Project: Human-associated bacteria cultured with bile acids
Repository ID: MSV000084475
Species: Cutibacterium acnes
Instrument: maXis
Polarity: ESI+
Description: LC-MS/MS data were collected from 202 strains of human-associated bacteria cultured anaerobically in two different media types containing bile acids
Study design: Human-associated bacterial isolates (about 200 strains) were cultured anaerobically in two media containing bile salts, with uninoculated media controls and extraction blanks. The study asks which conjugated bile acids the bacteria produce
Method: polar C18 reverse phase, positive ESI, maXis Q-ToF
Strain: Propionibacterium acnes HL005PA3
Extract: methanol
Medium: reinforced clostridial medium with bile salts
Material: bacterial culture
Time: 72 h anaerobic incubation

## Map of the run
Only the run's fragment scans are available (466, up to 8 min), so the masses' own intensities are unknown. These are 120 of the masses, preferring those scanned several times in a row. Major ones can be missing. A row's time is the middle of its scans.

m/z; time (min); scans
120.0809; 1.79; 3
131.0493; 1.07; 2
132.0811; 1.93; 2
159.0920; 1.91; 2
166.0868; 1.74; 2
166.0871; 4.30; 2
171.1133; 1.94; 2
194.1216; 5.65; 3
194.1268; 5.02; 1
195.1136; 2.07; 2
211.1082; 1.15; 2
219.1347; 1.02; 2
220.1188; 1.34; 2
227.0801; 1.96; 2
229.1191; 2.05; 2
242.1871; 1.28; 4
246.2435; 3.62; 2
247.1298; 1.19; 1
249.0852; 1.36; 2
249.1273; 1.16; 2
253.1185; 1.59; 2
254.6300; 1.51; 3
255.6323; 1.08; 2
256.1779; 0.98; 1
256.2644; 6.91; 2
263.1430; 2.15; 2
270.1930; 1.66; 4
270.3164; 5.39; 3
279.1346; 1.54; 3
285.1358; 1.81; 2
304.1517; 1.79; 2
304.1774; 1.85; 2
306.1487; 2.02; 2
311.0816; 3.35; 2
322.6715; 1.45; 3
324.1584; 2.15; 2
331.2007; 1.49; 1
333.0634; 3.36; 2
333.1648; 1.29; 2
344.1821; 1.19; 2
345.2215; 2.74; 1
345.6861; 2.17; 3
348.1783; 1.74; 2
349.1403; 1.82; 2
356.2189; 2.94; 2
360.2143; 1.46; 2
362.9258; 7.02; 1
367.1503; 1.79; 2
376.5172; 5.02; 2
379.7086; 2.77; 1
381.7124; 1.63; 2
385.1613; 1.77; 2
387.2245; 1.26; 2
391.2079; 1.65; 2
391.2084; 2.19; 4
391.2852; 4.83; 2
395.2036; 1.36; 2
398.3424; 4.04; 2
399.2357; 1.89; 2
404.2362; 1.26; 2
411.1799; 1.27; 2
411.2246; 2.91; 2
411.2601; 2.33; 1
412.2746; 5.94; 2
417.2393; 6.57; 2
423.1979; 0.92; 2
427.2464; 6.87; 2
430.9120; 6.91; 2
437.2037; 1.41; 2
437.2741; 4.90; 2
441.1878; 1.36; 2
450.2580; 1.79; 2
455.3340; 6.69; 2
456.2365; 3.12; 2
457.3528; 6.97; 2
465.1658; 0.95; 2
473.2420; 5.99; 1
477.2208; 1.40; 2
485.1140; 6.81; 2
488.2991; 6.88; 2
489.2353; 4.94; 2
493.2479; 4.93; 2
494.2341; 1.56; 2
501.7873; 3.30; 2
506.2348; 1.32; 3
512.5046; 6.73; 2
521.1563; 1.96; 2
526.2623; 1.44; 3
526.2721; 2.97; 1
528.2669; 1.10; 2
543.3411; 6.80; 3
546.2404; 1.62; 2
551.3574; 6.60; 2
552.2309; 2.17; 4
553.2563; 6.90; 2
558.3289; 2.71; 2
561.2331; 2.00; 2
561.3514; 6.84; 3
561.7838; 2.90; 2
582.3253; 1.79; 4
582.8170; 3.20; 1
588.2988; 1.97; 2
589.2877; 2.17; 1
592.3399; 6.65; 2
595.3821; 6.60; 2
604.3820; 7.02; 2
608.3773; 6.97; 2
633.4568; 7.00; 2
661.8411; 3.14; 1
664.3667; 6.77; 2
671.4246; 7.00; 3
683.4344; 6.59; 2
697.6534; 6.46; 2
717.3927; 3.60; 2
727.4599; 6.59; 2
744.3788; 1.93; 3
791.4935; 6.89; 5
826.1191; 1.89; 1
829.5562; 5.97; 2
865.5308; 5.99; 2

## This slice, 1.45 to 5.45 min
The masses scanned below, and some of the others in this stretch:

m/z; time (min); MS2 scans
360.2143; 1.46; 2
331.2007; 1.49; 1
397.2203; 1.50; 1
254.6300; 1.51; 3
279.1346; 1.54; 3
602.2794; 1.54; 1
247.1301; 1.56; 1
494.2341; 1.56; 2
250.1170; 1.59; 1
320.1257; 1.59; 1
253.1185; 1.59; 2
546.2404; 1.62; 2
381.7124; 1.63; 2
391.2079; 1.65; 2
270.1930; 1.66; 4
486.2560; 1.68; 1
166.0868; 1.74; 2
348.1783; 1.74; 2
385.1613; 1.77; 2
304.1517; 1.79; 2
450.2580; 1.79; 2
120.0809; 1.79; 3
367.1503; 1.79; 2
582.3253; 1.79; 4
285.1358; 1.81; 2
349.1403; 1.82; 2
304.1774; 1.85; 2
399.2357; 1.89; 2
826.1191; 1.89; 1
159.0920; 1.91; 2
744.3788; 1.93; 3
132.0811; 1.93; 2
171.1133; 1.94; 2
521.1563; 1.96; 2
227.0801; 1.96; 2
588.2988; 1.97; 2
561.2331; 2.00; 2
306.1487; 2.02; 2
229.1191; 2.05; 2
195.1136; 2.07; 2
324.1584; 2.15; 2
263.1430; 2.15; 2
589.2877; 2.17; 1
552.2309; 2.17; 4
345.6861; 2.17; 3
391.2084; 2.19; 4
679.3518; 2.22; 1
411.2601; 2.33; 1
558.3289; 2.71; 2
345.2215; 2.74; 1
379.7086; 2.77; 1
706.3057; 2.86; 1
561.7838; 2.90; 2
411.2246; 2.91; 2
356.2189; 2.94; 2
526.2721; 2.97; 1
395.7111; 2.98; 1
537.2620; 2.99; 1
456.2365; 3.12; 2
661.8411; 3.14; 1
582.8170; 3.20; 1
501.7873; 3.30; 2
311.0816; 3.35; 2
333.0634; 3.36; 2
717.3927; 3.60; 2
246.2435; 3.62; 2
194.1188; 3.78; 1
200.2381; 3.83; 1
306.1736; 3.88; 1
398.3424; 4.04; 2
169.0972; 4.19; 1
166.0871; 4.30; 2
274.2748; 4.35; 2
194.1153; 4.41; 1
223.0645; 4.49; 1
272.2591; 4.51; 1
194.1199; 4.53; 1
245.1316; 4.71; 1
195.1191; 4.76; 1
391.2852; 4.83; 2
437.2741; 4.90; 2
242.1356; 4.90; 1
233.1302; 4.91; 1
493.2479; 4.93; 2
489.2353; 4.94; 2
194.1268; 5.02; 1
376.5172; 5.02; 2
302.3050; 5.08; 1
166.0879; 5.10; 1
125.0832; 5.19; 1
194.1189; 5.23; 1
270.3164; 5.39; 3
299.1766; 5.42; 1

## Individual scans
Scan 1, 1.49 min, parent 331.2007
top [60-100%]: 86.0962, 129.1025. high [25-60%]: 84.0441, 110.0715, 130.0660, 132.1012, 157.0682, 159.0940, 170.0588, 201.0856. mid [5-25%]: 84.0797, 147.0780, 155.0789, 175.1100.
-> By mass alone: 130.0660 C9H8N+, 86.0962 C5H12N+, 84.0441 C4H6NO+. Often a marker: 130.0660 (indole methylene), 86.0962 (leucine or isoleucine immonium), 84.0441 (glutamate or glutamine fragment); isomers are possible.

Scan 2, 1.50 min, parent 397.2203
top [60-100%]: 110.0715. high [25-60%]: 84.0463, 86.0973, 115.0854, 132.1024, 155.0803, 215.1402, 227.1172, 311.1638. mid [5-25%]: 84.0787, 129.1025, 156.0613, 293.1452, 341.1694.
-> Ion formula probably C17H29N6O5+. This scan alone may not settle the call.
Peak assignments: m/z 341.1694 C14H23N5O5+• | m/z 311.1638 C16H19N6O+ | m/z 227.1172 C14H15N2O+ | m/z 215.1402 C10H19N2O3+ | m/z 155.0803 C5H9N5O+• | m/z 132.1024 C6H14NO2+ | m/z 129.1025 C6H13N2O+ | m/z 110.0715 C5H8N3+ | m/z 86.0973 C5H12N+

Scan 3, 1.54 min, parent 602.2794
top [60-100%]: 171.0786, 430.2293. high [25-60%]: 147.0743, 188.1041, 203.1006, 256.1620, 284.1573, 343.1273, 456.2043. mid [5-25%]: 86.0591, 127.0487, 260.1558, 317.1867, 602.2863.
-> Ion C24H40N7O11+, likely [M+H]+ of C24H39N7O11; structure open. Class: Carboxylic acids and derivatives. This scan alone may not settle the call.
Peak assignments: m/z 456.2043 C14H30N7O10+ | m/z 317.1867 C18H25N2O3+ | m/z 284.1573 C8H22N5O6+ | m/z 256.1620 C7H22N5O5+ | m/z 188.1041 C7H14N3O3+ | m/z 171.0786 C10H9N3+•

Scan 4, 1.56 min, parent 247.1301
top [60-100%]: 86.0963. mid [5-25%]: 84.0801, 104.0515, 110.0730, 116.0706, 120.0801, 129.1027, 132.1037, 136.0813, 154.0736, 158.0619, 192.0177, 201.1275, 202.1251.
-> Ion C10H19N2O5+, likely [M+H]+ of C10H18N2O5; structure open. This scan alone may not settle the call.
Ranked candidates for C10H18N2O5 [M+H]+: aspartylleucine, CC(C)CC(NC(=O)C(N)CC(=O)O)C(=O)O, p=0.07 | Asp-Ile, CCC(C)C(NC(=O)C(N)CC(=O)O)C(=O)O, p=0.05 | Leu-Asp, CC(C)CC(N)C(=O)NC(CC(=O)O)C(=O)O, p=0.04 | beta-Aspartylleucine, CC(C)CC(NC(=O)CC(N)C(=O)O)C(=O)O, p=0.03 | none of these, p=0.81
Peak assignments: m/z 129.1027 C6H13N2O+ | m/z 120.0801 C8H10N+ | m/z 116.0706 C5H10NO2+ | m/z 86.0963 C5H12N+ | m/z 84.0801 C5H10N+

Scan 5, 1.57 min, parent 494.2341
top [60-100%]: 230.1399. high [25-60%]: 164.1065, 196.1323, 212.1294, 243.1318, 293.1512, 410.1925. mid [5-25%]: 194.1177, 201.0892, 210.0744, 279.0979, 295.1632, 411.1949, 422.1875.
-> Ion C20H36N3O11+, likely [M+H]+ of C20H35N3O11; structure open.
Peak assignments: m/z 422.1875 C17H30N2O10+• | m/z 410.1925 C19H28N3O7+ | m/z 230.1399 C11H20NO4+ | m/z 212.1294 C11H18NO3+ | m/z 201.0892 C11H11N3O+• | m/z 194.1177 C11H16NO2+ | m/z 164.1065 C10H14NO+

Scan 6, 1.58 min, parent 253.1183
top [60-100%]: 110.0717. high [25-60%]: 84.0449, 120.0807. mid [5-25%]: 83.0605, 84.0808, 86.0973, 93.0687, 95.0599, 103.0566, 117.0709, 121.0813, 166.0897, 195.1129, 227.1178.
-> Ion formula probably C12H17N2O4+. Class: Carboxylic acids and derivatives.
Peak assignments: m/z 195.1129 C10H15N2O2+ (loss of C2H2O2) | m/z 120.0807 C8H10N+ | m/z 117.0709 C9H9+ | m/z 95.0599 C5H7N2+ | m/z 86.0973 C5H12N+ | m/z 84.0808 C5H10N+ | m/z 84.0449 C4H6NO+ | m/z 83.0605 C4H7N2+

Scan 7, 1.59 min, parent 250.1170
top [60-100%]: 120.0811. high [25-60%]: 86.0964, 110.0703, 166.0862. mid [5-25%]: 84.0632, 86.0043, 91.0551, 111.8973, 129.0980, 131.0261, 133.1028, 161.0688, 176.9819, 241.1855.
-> Ion C10H17N3NaO3+, likely [M+Na]+ of C10H17N3O3; structure open. Another ion of the same compound would help confirm this.
Peak assignments: m/z 166.0862 C9H12NO2+ (loss of CH5N2NaO) | m/z 161.0688 C7H10N2NaO+ (loss of C3H7NO2) | m/z 120.0811 C8H10N+ | m/z 91.0551 C7H7+ | m/z 86.0964 C5H12N+

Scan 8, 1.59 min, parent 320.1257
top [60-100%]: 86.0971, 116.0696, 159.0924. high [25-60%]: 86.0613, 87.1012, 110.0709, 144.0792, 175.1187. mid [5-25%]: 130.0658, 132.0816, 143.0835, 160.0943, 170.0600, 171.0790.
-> [M+H]+ of C15H17N3O5; a weak lead is Tryptophyl-Aspartate, NC(Cc1c[nH]c2ccccc12)C(=O)NC(CC(=O)O)C(=O)O or something close to it.

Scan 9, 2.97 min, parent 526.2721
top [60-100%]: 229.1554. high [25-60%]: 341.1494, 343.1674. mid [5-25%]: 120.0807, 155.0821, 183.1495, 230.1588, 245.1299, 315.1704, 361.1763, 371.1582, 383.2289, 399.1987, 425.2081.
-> By mass alone: 120.0807 C8H10N+.

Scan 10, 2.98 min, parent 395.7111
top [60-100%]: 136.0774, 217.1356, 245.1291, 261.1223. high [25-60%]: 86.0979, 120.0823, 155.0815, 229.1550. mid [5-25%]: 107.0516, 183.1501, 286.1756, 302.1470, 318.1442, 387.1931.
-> No confident match or formula.

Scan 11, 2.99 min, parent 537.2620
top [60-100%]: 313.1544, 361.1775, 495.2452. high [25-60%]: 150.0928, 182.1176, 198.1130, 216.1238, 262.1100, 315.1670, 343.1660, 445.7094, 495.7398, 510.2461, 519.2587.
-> No confident match or formula.

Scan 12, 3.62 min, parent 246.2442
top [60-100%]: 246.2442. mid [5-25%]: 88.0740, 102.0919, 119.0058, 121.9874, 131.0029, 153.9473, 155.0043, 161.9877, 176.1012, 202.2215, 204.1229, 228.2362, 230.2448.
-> Composition C14H32NO2+; not identified further. This scan alone may not settle the call.

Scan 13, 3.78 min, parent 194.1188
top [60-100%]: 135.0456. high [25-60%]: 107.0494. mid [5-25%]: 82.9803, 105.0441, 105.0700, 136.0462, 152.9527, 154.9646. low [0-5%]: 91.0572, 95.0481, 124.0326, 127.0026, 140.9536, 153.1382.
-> Composition C11H16NO2+; not identified further. This scan alone may not settle the call. Much of the strong signal is not assigned to this ion.

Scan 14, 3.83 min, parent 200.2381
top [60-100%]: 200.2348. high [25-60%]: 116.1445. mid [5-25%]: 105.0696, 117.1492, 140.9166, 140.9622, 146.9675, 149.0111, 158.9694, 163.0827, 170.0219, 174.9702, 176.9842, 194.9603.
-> By mass alone: 116.1445 C7H18N+.

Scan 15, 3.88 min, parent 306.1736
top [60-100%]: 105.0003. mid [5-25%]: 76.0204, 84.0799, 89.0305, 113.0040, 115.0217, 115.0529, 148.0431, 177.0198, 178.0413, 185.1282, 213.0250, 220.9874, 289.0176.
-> Ion formula probably C14H28NO4S+.
Peak assignments: m/z 148.0431 C5H10NO2S+ | m/z 115.0217 C5H7OS+ | m/z 105.0003 C3H5O2S+ | m/z 84.0799 C5H10N+

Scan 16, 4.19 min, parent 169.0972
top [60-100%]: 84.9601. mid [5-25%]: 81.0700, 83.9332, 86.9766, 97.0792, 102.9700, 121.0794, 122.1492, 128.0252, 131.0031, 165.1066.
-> Ion formula probably C8H13N2O2+. Much of the strong signal is not assigned to this ion.

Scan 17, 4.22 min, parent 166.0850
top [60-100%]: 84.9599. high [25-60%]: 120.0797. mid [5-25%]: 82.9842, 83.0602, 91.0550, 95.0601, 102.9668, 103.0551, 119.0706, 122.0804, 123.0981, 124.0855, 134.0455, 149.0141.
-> Losses from the precursor: CH2O2 to 120.0797. By mass alone: 119.0706 C5H11O3+, 95.0601 C5H7N2+.

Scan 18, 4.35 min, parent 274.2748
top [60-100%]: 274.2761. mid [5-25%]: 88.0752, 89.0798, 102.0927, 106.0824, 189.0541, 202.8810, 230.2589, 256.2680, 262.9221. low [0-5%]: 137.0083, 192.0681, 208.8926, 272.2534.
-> Ion formula probably C16H36NO2+.

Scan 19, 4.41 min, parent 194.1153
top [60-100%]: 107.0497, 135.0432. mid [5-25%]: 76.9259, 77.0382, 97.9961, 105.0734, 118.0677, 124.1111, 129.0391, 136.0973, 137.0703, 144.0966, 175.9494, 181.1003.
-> By mass alone: 136.0973 C5H14NO3+, 77.0382 C6H5+.

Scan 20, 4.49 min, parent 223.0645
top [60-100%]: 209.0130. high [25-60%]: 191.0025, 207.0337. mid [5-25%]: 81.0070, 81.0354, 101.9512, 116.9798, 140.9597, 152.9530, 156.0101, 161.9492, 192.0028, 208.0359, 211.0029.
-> Ion formula probably C9H19S3+. This scan alone may not settle the call. Much of the strong signal is not assigned to this ion.

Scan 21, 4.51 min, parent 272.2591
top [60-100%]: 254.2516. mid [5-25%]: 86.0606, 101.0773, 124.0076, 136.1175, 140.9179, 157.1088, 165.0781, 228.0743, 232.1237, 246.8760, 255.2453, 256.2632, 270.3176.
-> Ion formula probably C16H34NO2+.

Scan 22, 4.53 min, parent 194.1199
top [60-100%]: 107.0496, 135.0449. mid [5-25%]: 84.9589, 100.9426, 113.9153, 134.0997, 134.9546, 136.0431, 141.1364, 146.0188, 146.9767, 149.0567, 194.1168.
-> Losses from the precursor: C2H4O2 to 134.0997. By mass alone: 107.0496 C7H7O+.

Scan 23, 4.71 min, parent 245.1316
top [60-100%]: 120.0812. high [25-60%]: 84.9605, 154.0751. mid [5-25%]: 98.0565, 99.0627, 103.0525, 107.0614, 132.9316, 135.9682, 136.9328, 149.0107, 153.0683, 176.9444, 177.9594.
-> Not annotated.

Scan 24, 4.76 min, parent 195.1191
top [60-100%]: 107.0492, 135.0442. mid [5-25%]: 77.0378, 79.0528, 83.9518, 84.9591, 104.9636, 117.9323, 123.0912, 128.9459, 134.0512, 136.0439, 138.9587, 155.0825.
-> By mass alone: 77.0378 C6H5+.

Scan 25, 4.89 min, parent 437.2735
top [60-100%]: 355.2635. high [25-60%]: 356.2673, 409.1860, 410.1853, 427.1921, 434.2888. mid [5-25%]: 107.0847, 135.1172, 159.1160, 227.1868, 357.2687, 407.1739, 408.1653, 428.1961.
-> Ion formula probably C25H41O4S+. This scan alone may not settle the call. Much of the strong signal is not assigned to this ion.

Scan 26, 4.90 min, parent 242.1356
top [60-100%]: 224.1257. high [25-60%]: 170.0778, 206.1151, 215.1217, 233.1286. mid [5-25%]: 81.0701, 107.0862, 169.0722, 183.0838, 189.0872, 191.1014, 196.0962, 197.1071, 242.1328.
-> Losses from the precursor: H2O to 224.1257, 2 H2O to 206.1151.

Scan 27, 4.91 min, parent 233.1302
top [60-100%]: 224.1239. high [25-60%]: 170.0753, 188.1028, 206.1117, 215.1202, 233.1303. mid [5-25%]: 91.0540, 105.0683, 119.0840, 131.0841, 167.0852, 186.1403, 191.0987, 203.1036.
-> Losses from the precursor: H2O to 215.1202. By mass alone: 91.0540 C7H7+. Often a marker: 91.0540 (benzyl or tropylium); isomers are possible.

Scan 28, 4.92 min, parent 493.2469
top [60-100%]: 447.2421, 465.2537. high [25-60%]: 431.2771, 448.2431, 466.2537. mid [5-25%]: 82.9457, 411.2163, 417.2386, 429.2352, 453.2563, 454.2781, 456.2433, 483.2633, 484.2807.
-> Ion formula probably C27H33N4O5+. This scan alone may not settle the call.

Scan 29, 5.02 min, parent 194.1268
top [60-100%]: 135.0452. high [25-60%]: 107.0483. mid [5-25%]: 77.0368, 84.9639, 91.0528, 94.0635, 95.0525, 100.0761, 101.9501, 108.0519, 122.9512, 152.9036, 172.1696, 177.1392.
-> By mass alone: 100.0761 C5H10NO+.

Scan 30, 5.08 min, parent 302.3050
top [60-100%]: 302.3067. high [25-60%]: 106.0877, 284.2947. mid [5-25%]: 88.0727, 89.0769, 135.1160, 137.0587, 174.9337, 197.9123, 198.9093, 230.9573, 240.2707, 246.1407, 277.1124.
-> Ion C18H40NO2+, likely [M+H]+ of C18H39NO2; structure open.

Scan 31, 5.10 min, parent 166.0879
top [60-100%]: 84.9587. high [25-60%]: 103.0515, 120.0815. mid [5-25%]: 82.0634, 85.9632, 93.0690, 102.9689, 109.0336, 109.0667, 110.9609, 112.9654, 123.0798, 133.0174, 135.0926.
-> Losses from the precursor: CH2O2 to 120.0815. By mass alone: 120.0815 C8H10N+. Often a marker: 120.0815 (phenylalanine immonium); isomers are possible.

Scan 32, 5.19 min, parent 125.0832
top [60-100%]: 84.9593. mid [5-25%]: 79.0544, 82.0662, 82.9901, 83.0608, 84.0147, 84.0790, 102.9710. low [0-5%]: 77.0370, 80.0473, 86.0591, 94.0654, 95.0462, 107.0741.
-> By mass alone: 83.0608 C4H7N2+, 79.0544 C6H7+.

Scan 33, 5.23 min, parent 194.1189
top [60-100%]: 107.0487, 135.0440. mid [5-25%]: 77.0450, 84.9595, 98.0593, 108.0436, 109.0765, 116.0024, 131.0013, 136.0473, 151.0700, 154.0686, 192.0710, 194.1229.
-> Composition C11H16NO2+; not identified further. This scan alone may not settle the call.
Peak assignments: m/z 135.0440 C8H7O2+ (loss of C3H9N) | m/z 108.0436 C6H6NO+ (loss of C5H10O) | m/z 107.0487 C7H7O+ (loss of C4H9NO) | m/z 98.0593 C5H8NO+ (loss of C6H8O)

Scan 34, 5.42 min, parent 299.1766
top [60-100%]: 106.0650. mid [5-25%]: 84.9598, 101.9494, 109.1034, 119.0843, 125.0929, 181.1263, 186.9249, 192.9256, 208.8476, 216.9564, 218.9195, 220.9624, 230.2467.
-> Ion formula probably C18H23N2O2+. This scan alone may not settle the call.
Peak assignments: m/z 106.0650 C7H8N+

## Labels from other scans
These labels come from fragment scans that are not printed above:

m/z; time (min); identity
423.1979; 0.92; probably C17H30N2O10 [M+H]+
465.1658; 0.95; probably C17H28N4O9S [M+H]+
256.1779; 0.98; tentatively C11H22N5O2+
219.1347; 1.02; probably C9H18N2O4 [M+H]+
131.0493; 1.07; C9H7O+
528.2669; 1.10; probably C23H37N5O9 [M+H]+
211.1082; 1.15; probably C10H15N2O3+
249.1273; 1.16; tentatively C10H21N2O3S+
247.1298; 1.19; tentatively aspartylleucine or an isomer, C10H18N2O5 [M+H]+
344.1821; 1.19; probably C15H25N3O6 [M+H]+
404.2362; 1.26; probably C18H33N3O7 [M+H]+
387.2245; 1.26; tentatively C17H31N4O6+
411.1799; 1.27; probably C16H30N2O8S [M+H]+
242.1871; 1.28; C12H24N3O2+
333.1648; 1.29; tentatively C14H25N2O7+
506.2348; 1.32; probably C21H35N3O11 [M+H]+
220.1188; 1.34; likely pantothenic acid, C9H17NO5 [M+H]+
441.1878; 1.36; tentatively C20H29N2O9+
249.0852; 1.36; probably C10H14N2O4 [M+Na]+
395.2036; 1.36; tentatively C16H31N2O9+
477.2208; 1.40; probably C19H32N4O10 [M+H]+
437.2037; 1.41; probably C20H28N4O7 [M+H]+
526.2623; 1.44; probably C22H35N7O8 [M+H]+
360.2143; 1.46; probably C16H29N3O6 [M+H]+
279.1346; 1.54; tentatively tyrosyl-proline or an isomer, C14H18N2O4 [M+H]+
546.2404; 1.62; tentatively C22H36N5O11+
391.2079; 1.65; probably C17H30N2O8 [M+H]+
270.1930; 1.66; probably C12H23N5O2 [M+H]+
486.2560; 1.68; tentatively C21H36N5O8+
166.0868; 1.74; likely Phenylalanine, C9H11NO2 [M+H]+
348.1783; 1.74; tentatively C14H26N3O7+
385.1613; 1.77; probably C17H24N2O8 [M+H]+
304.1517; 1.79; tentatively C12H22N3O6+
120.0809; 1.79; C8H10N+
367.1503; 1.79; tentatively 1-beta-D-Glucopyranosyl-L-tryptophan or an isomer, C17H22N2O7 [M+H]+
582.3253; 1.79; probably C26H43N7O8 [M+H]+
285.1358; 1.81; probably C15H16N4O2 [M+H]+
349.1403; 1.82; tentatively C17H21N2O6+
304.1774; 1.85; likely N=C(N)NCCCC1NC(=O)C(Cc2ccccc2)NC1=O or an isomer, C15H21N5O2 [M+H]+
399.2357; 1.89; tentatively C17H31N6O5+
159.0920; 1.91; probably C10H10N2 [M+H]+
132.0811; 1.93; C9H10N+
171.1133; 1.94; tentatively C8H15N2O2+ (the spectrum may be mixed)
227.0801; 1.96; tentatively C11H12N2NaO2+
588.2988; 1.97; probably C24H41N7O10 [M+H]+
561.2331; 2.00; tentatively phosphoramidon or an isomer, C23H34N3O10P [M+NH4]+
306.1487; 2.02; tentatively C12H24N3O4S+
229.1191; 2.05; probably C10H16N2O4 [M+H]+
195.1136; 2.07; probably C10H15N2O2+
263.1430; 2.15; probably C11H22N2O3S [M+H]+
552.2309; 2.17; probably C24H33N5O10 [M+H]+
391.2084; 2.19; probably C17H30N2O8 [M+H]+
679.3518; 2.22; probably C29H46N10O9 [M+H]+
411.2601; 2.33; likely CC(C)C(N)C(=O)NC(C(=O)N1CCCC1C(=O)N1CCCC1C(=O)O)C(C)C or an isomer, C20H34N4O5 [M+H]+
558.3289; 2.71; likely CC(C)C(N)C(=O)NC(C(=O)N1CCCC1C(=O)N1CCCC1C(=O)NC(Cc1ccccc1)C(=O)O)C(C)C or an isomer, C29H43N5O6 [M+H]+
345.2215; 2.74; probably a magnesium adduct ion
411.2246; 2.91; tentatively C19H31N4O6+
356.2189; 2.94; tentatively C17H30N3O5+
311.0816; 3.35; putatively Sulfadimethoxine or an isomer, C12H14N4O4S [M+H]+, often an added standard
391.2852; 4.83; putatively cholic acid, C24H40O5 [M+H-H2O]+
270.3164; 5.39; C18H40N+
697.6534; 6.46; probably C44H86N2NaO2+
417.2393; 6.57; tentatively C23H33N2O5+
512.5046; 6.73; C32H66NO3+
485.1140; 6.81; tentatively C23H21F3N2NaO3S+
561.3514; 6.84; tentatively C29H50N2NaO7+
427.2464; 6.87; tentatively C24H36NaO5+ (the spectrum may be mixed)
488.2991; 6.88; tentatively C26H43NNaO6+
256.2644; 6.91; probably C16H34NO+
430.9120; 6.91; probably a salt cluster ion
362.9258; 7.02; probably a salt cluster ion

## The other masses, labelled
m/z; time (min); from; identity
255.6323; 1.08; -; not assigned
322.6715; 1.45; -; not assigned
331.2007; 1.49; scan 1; not assigned
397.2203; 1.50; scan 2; tentatively C17H29N6O5+
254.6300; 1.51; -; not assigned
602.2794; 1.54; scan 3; probably C24H39N7O11 [M+H]+
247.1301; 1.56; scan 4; probably C10H18N2O5 [M+H]+
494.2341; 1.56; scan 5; probably C20H35N3O11 [M+H]+
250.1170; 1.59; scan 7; probably C10H17N3O3 [M+Na]+
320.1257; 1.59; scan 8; tentatively Tryptophyl-Aspartate or an isomer, C15H17N3O5 [M+H]+
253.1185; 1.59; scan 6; tentatively C12H17N2O4+
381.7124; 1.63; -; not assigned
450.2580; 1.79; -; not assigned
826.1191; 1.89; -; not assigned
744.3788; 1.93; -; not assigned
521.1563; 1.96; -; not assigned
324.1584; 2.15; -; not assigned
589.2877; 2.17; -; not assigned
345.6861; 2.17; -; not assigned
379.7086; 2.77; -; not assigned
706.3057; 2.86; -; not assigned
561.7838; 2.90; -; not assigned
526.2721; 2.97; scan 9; not assigned
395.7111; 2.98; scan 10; not assigned
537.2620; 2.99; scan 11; not assigned
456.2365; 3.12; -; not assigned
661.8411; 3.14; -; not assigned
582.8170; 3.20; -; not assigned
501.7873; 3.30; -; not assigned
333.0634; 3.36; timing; probably [M+Na]+ of the molecule that gives 311.0816 (putatively Sulfadimethoxine or an isomer), often an added standard
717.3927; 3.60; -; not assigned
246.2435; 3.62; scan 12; probably C14H32NO2+
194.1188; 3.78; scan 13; probably C11H16NO2+ (the spectrum may be mixed)
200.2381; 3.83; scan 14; not assigned
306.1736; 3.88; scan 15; tentatively C14H28NO4S+
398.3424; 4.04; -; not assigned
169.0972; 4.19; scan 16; tentatively C8H13N2O2+ (the spectrum may be mixed)
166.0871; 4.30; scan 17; not assigned
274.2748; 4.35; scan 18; tentatively C16H36NO2+
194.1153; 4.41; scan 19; not assigned
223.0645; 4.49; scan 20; tentatively C9H19S3+ (the spectrum may be mixed)
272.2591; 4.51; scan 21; tentatively C16H34NO2+
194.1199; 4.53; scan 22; not assigned
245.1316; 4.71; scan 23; not assigned
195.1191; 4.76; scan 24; not assigned
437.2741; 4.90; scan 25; tentatively C25H41O4S+ (the spectrum may be mixed)
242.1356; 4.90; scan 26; not assigned
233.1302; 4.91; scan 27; not assigned
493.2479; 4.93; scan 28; tentatively C27H33N4O5+
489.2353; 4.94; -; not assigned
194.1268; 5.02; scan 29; not assigned
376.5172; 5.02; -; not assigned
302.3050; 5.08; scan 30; probably C18H39NO2 [M+H]+
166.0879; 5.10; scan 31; not assigned
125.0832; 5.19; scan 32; not assigned
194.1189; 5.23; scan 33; probably C11H16NO2+
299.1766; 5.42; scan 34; tentatively C18H23N2O2+
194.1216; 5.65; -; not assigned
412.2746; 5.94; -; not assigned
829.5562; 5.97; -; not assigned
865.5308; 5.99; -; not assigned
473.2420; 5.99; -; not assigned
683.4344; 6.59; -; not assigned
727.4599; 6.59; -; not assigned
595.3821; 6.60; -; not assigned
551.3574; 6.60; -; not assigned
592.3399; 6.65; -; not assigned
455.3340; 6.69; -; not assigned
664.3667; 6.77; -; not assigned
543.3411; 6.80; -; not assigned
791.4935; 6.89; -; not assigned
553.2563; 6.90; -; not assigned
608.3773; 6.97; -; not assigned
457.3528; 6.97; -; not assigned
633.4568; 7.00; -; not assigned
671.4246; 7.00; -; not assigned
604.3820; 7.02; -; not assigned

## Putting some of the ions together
- At 3.35 min, 2 masses probably come from one molecule, putatively Sulfadimethoxine or an isomer (C12H14N4O4S), often an added standard: 311.0816 [M+H]+ and 333.0634 [M+Na]+.